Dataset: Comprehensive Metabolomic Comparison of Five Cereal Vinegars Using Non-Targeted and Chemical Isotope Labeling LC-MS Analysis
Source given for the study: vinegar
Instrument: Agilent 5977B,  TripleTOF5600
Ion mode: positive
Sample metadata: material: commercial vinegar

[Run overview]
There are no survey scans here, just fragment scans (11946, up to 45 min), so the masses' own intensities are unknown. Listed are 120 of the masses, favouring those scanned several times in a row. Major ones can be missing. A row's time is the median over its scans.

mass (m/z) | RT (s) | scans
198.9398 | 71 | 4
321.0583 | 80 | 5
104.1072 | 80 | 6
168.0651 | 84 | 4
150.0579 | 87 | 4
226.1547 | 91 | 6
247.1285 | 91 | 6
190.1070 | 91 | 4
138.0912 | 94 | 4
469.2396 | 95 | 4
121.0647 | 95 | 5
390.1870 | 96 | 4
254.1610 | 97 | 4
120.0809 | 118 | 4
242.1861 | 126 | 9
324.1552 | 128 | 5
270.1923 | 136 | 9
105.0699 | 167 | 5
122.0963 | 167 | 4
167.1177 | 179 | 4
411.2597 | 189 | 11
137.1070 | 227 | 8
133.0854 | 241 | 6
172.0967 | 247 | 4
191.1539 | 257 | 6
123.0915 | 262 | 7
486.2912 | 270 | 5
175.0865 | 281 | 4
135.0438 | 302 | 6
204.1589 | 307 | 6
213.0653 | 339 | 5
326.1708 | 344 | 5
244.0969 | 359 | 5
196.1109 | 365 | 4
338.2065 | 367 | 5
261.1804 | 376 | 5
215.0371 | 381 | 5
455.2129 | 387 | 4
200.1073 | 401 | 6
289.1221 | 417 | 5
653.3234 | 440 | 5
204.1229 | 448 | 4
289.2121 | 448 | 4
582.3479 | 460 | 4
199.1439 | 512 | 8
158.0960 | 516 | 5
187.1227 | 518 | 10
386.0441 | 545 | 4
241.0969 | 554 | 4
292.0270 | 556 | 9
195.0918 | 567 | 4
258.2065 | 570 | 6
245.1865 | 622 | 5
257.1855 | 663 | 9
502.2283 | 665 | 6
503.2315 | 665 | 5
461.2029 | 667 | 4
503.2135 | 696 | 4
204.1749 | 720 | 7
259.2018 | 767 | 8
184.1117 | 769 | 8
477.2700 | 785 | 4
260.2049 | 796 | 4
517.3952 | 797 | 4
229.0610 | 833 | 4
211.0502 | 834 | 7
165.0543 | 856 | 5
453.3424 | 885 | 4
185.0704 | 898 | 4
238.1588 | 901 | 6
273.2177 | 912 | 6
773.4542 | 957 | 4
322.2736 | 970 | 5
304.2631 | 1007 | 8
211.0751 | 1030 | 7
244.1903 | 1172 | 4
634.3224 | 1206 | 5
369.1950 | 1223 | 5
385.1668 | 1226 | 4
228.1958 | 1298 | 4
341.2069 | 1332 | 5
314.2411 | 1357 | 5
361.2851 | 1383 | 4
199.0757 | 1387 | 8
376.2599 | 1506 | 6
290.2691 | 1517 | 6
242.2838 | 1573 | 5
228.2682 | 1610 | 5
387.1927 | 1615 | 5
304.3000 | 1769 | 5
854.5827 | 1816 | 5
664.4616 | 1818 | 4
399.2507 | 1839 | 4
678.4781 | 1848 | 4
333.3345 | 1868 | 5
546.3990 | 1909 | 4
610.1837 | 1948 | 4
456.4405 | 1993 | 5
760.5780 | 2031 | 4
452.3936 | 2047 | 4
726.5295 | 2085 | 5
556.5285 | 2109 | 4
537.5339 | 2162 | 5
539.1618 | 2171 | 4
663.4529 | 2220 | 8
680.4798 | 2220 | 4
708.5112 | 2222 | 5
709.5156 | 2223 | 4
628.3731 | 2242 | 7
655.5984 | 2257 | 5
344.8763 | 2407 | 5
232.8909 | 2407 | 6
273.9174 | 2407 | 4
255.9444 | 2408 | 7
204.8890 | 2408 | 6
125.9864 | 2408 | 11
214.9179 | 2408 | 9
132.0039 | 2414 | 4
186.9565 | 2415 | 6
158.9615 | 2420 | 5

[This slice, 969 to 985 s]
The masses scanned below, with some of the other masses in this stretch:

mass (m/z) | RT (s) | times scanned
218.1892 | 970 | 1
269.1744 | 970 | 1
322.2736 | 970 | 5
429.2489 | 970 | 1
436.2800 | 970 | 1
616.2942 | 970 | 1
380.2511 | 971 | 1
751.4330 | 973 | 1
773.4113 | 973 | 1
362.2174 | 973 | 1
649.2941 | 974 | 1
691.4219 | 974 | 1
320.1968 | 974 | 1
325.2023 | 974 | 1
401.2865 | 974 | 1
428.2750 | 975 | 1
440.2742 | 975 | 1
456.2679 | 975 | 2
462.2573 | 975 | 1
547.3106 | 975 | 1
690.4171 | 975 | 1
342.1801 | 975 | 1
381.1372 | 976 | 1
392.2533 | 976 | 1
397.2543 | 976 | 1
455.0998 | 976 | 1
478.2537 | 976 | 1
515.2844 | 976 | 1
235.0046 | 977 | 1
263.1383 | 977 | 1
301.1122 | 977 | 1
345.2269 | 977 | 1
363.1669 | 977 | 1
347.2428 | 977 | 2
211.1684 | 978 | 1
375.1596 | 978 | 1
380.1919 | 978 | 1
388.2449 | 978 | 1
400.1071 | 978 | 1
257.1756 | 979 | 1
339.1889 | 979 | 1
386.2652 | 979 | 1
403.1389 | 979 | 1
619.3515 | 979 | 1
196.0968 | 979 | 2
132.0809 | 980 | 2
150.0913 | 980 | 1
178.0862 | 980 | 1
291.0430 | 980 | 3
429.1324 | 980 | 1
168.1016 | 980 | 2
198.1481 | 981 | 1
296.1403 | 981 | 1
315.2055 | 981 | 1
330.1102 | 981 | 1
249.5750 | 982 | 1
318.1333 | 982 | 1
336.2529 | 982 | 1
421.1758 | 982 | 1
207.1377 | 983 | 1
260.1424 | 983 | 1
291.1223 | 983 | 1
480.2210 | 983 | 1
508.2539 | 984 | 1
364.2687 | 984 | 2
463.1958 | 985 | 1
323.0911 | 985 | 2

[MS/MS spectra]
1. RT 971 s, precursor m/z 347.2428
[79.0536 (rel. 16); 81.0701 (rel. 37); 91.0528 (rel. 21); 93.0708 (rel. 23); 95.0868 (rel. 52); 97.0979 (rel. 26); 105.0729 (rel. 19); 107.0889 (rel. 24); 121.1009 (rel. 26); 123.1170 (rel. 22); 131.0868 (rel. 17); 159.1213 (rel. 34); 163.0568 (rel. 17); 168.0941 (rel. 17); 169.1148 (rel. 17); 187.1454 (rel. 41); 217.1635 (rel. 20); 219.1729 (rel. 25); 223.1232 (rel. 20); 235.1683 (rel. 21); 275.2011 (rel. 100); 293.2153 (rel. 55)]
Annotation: Tentative composition C18H35O6+.

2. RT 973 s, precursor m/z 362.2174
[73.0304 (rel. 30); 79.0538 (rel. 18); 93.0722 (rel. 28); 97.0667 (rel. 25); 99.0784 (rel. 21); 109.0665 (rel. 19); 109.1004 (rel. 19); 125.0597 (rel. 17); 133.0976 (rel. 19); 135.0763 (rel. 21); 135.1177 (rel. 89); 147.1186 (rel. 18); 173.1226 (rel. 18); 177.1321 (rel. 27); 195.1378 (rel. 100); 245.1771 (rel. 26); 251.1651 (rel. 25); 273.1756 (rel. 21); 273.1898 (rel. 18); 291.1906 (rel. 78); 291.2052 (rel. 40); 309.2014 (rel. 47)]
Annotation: Fragments with one fitting formula: 135.1177 C10H15+, 79.0538 C6H7+. Formula: undetermined. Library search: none.

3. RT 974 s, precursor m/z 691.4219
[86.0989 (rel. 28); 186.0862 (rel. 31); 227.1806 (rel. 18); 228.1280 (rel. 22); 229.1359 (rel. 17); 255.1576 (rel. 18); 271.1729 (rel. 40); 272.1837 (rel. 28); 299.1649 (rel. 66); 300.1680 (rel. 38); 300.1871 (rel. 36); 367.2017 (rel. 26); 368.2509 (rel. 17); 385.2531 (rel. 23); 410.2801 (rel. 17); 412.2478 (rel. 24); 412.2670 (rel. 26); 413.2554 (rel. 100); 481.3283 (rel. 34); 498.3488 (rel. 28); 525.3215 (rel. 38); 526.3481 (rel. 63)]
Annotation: C34H56N7O8+; most likely C34H55N7O8 as [M+H]+. No structure assigned. The selected precursor is its M+1 isotope peak. Estimated probability 0.73.

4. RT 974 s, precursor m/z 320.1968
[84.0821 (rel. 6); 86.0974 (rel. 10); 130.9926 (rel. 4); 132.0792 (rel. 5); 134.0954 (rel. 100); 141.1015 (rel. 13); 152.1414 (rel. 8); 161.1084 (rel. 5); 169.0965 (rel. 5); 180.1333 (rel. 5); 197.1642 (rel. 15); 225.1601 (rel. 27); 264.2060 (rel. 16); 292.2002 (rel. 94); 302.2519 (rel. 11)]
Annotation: Fragments with one fitting formula: 86.0974 C5H12N+, 84.0821 C5H10N+. Formula: undetermined. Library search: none.

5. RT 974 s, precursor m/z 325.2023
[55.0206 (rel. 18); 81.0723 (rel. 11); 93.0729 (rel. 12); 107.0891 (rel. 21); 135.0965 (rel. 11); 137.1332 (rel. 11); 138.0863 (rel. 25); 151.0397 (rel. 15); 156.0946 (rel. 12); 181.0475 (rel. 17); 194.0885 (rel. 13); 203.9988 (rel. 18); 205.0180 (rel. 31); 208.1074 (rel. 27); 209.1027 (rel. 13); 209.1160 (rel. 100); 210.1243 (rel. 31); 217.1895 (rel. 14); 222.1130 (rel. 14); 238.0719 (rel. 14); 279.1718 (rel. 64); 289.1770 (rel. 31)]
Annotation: Fragments with one fitting formula: 137.1332 C10H17+. Formula: undetermined. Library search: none.

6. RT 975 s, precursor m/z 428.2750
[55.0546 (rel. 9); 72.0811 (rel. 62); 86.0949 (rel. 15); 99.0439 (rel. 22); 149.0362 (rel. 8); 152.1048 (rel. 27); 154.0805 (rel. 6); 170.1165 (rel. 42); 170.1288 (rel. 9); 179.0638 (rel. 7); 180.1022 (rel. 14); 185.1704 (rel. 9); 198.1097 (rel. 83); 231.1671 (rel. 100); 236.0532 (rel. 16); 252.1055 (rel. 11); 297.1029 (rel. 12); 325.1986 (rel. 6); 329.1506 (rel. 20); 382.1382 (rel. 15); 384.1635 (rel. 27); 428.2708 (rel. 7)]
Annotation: Fragments with one fitting formula: 72.0811 C4H10N+, 55.0546 C4H7+. Formula: undetermined. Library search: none.

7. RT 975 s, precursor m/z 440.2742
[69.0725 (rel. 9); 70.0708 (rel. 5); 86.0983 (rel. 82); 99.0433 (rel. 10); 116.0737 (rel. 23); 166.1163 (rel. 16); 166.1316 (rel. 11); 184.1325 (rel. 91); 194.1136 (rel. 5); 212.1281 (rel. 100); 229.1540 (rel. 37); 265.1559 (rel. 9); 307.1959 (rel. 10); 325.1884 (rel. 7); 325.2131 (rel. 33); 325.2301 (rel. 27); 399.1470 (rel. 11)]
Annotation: Tentative composition C22H38N3O6+. Estimated probability 0.81. Likely class: Carboxylic acids and derivatives.
Annotated peaks: 99.0433 C5H7O2+; 184.1325 C10H18NO2+; 194.1136 C6H16N3O4+; 212.1281 C11H18NO3+; 229.1540 C11H21N2O3+; 265.1559 C14H21N2O3+; 325.2131 C17H29N2O4+; 325.2301 C21H29N2O+

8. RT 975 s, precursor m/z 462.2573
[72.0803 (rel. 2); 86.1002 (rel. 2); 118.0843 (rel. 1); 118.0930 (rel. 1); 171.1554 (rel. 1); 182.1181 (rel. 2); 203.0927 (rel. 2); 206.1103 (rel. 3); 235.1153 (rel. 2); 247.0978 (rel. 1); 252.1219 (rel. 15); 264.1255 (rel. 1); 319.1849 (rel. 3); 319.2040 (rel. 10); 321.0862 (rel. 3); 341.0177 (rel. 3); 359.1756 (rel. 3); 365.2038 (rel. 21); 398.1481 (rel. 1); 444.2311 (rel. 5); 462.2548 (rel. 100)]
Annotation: C22H37N3NaO6+; most likely C22H37N3O6 as [M+Na]+. No structure assigned. This ion alone may not settle the call. Estimated probability 0.75.
Annotated peaks: 72.0803 C4H10N+; 182.1181 C10H16NO2+; 203.0927 C9H15O5+; 206.1103 C16H14+•; 247.0978 C14H15O4+; 264.1255 C14H18NO4+; 365.2038 C17H30N2NaO5+; 462.2548 C22H37N3NaO6+ precursor

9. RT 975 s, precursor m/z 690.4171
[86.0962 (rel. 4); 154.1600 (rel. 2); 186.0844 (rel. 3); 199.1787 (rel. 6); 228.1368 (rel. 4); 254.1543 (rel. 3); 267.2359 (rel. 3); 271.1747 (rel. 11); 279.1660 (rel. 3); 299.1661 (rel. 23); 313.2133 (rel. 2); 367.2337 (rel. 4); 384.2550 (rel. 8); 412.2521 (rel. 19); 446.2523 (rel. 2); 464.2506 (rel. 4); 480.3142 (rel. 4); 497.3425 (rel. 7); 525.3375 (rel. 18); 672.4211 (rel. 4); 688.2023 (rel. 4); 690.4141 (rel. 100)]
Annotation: Fragments with one fitting formula: 154.1600 C10H20N+, 86.0962 C5H12N+. Often a marker: 86.0962 (leucine or isoleucine immonium); isomers are possible. Formula: undetermined. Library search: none.

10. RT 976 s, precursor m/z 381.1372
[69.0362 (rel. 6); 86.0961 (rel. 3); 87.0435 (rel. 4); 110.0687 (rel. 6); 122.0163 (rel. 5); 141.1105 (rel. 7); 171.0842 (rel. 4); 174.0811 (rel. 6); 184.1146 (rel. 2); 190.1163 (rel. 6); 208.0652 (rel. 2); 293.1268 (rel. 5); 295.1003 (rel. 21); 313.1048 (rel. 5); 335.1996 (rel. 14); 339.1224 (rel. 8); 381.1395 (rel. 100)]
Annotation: Fragments with one fitting formula: 87.0435 C4H7O2+, 86.0961 C5H12N+. Formula: undetermined. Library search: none.

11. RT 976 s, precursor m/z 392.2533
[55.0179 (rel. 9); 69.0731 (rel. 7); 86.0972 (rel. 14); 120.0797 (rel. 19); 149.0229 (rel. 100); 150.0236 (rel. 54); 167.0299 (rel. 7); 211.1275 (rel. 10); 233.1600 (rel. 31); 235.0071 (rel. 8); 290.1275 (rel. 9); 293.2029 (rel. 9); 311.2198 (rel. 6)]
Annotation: C19H35N3NaO4+; most likely C19H35N3O4 as [M+Na]+. No structure assigned. This ion alone may not settle the call. Estimated probability 0.77.
Annotated peaks: 55.0179 C3H3O+; 86.0972 C5H12N+; 120.0797 C6H11NNa+; 149.0229 C8H5O3+; 311.2198 C16H32NaO4+

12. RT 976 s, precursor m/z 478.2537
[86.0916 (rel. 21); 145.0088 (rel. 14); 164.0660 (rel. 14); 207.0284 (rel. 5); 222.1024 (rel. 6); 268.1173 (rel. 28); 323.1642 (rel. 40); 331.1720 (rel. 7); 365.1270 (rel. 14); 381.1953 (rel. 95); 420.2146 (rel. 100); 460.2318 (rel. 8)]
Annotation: Candidate ion formulas, none certain: C24H36N3O7+, score 0.17. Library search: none.

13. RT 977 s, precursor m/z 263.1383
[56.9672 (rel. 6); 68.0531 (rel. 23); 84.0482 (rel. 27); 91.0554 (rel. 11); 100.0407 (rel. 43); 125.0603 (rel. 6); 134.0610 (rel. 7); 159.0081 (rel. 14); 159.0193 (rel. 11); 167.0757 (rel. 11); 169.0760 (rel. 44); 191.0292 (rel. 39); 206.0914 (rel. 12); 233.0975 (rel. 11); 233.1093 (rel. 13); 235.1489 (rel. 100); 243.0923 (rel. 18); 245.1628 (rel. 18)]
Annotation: Fragments with one fitting formula: 100.0407 C4H6NO2+, 91.0554 C7H7+. Formula: undetermined. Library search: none.

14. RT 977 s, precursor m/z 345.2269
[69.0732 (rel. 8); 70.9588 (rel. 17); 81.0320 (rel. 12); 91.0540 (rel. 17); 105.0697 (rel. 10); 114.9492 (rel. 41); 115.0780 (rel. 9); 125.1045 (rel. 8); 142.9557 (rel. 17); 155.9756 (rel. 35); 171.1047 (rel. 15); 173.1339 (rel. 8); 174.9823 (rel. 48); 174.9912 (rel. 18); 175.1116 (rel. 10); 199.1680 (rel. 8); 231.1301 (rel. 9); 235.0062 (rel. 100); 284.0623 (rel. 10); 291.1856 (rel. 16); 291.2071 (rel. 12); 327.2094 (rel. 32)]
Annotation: Fragments with one fitting formula: 173.1339 C13H17+, 105.0697 C8H9+, 91.0540 C7H7+. Often a marker: 91.0540 (benzyl or tropylium); isomers are possible. Formula: undetermined. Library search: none.

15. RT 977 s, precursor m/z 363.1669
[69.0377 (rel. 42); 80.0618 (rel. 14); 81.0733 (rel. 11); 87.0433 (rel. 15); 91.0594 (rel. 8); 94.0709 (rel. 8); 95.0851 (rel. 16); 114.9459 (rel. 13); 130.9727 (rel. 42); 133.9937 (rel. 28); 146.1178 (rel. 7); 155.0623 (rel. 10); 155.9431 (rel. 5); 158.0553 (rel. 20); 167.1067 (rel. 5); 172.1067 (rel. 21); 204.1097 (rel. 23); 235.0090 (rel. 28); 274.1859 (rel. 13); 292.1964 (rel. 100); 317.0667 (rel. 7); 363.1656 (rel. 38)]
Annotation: Fragments with one fitting formula: 95.0851 C7H11+, 87.0433 C4H7O2+. Formula: undetermined. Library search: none.

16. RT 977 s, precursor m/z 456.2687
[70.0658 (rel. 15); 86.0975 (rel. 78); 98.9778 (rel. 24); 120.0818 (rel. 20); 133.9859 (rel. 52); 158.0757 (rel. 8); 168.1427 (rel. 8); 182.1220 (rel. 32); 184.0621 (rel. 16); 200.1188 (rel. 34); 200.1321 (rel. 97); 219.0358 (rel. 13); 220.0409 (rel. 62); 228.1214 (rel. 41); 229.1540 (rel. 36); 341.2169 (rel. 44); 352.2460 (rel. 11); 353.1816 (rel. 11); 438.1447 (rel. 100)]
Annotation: Fragments with one fitting formula: 120.0818 C8H10N+, 86.0975 C5H12N+, 70.0658 C4H8N+. Often a marker: 120.0818 (phenylalanine immonium), 86.0975 (leucine or isoleucine immonium); isomers are possible. Formula: undetermined. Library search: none.

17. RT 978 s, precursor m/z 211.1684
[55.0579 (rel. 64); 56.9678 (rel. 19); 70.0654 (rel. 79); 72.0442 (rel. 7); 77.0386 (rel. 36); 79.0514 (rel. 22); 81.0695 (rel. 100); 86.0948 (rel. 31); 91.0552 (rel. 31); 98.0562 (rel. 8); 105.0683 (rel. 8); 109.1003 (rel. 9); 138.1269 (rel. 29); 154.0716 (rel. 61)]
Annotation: Fragments with one fitting formula: 81.0695 C6H9+. Formula: undetermined. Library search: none.

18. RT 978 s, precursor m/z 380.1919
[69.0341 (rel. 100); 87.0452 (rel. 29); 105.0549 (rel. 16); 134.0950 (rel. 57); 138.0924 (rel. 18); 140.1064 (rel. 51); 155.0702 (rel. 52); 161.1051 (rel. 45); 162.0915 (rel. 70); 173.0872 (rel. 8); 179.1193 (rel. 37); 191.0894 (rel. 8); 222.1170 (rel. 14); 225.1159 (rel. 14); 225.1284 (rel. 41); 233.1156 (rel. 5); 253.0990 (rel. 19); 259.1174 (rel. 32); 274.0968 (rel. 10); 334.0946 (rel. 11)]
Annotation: Fragments with one fitting formula: 138.0924 C8H12NO+, 105.0549 C4H9O3+, 87.0452 C4H7O2+, 69.0341 C4H5O+. Formula: undetermined. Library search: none.

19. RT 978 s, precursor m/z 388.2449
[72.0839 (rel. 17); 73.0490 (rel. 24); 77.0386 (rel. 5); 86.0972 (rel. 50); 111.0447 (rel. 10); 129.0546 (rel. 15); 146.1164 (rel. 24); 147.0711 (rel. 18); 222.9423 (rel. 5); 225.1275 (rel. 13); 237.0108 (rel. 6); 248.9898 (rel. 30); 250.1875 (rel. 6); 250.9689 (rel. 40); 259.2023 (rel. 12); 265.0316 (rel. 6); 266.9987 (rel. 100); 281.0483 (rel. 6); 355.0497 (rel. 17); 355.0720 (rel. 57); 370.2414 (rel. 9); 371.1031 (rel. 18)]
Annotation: Losses from the precursor: C5H7NO3 to 259.2023. Fragments with one fitting formula: 86.0972 C5H12N+, 77.0386 C6H5+. Often a marker: 86.0972 (leucine or isoleucine immonium); isomers are possible. Formula: undetermined. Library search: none.

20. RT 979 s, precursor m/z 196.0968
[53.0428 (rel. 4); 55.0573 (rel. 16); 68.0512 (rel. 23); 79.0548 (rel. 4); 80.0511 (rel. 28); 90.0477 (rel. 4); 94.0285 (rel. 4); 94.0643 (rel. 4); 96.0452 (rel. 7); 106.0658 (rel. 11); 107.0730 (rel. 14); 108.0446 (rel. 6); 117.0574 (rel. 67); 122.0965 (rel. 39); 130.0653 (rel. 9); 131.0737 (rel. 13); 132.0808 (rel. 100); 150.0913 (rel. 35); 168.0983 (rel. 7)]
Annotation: C10H14NO3+; most likely C10H13NO3 as [M+H]+. No structure assigned. Estimated probability 0.98.
Annotated peaks: 79.0548 C6H7+; 94.0285 C5H4NO+; 94.0643 C6H8N+; 96.0452 C5H6NO+; 106.0658 C7H8N+; 107.0730 C7H9N+•; 108.0446 C6H6NO+; 117.0574 C8H7N+•; 122.0965 C8H12N+; 130.0653 C9H8N+; 131.0737 C9H9N+•; 132.0808 C9H10N+; 150.0913 C9H12NO+

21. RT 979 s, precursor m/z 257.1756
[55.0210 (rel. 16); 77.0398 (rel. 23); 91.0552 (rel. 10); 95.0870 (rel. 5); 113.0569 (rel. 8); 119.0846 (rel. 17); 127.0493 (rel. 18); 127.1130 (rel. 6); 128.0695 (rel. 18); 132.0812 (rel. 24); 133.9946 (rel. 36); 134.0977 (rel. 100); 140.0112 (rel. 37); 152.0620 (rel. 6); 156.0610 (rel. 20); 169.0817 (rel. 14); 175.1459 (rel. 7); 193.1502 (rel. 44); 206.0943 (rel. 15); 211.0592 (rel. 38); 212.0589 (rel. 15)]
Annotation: Tentative composition C14H25O4+. This scan alone may not settle the call. Much of the strong signal is not assigned to this ion.

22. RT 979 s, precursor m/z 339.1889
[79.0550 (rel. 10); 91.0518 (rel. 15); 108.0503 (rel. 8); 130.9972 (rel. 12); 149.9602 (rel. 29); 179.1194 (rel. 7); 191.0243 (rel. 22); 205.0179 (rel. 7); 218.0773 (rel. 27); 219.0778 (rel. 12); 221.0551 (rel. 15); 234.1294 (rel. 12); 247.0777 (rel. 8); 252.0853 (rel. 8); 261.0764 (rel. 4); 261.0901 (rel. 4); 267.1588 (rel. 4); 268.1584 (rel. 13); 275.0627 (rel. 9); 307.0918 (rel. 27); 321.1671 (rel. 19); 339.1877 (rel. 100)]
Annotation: Fragments with one fitting formula: 79.0550 C6H7+. Formula: undetermined. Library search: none.

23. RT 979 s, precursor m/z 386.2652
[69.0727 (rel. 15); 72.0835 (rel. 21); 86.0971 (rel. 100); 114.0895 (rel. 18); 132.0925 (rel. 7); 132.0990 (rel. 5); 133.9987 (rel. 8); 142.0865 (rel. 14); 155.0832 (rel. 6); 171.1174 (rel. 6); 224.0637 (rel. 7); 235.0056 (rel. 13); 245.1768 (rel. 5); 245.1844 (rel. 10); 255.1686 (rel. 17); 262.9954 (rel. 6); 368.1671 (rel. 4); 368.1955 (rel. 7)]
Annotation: Fragments with one fitting formula: 171.1174 C13H15+, 86.0971 C5H12N+. Often a marker: 86.0971 (leucine or isoleucine immonium); isomers are possible. Formula: undetermined. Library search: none.

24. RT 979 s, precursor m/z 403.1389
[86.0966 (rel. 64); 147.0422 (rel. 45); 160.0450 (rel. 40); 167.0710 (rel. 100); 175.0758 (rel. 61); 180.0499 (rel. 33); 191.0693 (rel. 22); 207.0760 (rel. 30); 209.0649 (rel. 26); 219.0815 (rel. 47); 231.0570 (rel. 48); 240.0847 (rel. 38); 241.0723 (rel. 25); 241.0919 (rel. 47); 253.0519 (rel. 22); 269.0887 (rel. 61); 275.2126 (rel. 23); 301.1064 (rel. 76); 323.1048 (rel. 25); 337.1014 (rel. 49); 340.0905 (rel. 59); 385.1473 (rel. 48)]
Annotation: Fragments with one fitting formula: 86.0966 C5H12N+. Often a marker: 86.0966 (leucine or isoleucine immonium); isomers are possible. Formula: undetermined. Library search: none.

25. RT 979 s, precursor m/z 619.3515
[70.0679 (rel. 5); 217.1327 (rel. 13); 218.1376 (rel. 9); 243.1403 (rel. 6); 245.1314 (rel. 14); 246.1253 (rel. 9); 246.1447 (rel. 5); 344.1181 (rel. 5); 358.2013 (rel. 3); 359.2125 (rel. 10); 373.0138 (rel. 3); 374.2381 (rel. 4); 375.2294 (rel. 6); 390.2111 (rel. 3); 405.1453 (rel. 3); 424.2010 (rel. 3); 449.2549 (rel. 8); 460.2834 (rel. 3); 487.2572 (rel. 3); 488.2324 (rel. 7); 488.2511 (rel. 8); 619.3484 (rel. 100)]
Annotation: Tentative composition C31H48N5O8+. The selected precursor is its M+1 isotope peak. Estimated probability 0.76.

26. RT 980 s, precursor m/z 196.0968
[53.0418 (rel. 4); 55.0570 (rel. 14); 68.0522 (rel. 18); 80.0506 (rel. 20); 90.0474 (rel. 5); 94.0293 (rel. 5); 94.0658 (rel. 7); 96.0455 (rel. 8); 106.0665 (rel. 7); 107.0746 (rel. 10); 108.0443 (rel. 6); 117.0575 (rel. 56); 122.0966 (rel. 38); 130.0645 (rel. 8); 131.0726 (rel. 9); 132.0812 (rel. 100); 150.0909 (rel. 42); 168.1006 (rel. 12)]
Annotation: C10H14NO3+; most likely C10H13NO3 as [M+H]+. No structure assigned. Estimated probability 0.98.
Annotated peaks: 80.0506 C5H6N+; 94.0293 C5H4NO+; 94.0658 C6H8N+; 96.0455 C5H6NO+; 106.0665 C7H8N+; 108.0443 C6H6NO+; 117.0575 C8H7N+•; 122.0966 C8H12N+; 130.0645 C9H8N+; 132.0812 C9H10N+; 150.0909 C9H12NO+

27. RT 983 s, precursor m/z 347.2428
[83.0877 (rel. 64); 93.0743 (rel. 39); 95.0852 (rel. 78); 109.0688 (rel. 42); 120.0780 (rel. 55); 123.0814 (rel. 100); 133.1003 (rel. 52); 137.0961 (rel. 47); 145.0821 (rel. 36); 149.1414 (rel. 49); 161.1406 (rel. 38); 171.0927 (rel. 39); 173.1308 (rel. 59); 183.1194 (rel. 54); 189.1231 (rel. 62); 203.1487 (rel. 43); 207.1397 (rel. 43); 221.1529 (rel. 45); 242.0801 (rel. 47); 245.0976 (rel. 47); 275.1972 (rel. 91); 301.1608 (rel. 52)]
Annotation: Tentative composition C18H35O6+.

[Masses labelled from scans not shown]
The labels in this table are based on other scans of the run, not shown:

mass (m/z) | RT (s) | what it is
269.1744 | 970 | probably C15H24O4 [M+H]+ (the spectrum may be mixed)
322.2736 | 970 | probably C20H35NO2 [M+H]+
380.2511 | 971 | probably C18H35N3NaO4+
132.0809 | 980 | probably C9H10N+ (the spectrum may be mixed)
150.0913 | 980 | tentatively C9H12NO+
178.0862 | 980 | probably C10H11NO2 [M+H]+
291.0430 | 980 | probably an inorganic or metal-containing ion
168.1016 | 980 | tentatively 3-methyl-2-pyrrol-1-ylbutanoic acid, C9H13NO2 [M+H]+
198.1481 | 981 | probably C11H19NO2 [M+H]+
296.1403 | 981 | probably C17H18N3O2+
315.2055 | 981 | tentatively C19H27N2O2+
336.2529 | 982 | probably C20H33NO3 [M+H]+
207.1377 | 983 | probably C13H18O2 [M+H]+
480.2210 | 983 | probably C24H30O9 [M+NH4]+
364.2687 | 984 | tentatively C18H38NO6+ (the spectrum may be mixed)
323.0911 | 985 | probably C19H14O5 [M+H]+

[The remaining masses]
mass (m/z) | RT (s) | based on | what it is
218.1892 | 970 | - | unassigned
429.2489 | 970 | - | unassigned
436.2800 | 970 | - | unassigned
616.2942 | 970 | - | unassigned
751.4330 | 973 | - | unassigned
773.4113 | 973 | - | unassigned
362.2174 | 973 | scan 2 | unassigned
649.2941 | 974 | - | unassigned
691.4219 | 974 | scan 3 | perhaps an isotope peak of C34H56N7O8+
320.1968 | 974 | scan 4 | unassigned
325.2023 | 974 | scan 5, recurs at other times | unassigned (perhaps background, or a peak's tail)
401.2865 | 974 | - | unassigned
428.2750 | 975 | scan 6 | unassigned
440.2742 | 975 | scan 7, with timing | probably [M+H]+ of the molecule that gives 462.2573 (C22H37N3O6)
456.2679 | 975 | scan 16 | unassigned
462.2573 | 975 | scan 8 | probably C22H37N3O6 [M+Na]+
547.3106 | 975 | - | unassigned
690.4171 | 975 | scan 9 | unassigned
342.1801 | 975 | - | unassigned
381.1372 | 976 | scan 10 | unassigned
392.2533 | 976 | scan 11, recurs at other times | probably C19H35N3O4 [M+Na]+ (perhaps background, or a peak's tail)
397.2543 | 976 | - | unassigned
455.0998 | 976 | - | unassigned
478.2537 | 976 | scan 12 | unassigned
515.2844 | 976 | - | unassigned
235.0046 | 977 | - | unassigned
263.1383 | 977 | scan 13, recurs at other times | unassigned (perhaps background, or a peak's tail)
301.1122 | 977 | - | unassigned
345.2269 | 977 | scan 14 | unassigned
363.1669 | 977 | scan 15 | unassigned
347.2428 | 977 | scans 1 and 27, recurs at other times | tentatively C18H35O6+ (perhaps background, or a peak's tail)
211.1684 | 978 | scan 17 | unassigned
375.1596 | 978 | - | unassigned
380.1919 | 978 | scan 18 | unassigned
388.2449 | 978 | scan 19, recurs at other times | unassigned (perhaps background, or a peak's tail)
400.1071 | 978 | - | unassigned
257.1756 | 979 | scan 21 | tentatively C14H25O4+ (the spectrum may be mixed)
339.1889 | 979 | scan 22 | unassigned
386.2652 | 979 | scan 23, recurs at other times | unassigned (perhaps background, or a peak's tail)
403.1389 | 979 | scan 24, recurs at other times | unassigned (perhaps background, or a peak's tail)
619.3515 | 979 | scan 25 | perhaps an isotope peak of C31H48N5O8+
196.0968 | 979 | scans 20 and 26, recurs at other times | probably C10H13NO3 [M+H]+ (perhaps background, or a peak's tail)
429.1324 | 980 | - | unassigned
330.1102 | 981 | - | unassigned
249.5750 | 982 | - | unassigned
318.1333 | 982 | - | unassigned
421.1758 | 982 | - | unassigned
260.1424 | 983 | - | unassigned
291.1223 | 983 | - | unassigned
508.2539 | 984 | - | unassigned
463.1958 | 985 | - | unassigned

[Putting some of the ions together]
- At 975 s, 2 masses probably come from one molecule, C22H37N3O6: 462.2573 [M+Na]+ and 440.2742 [M+H]+.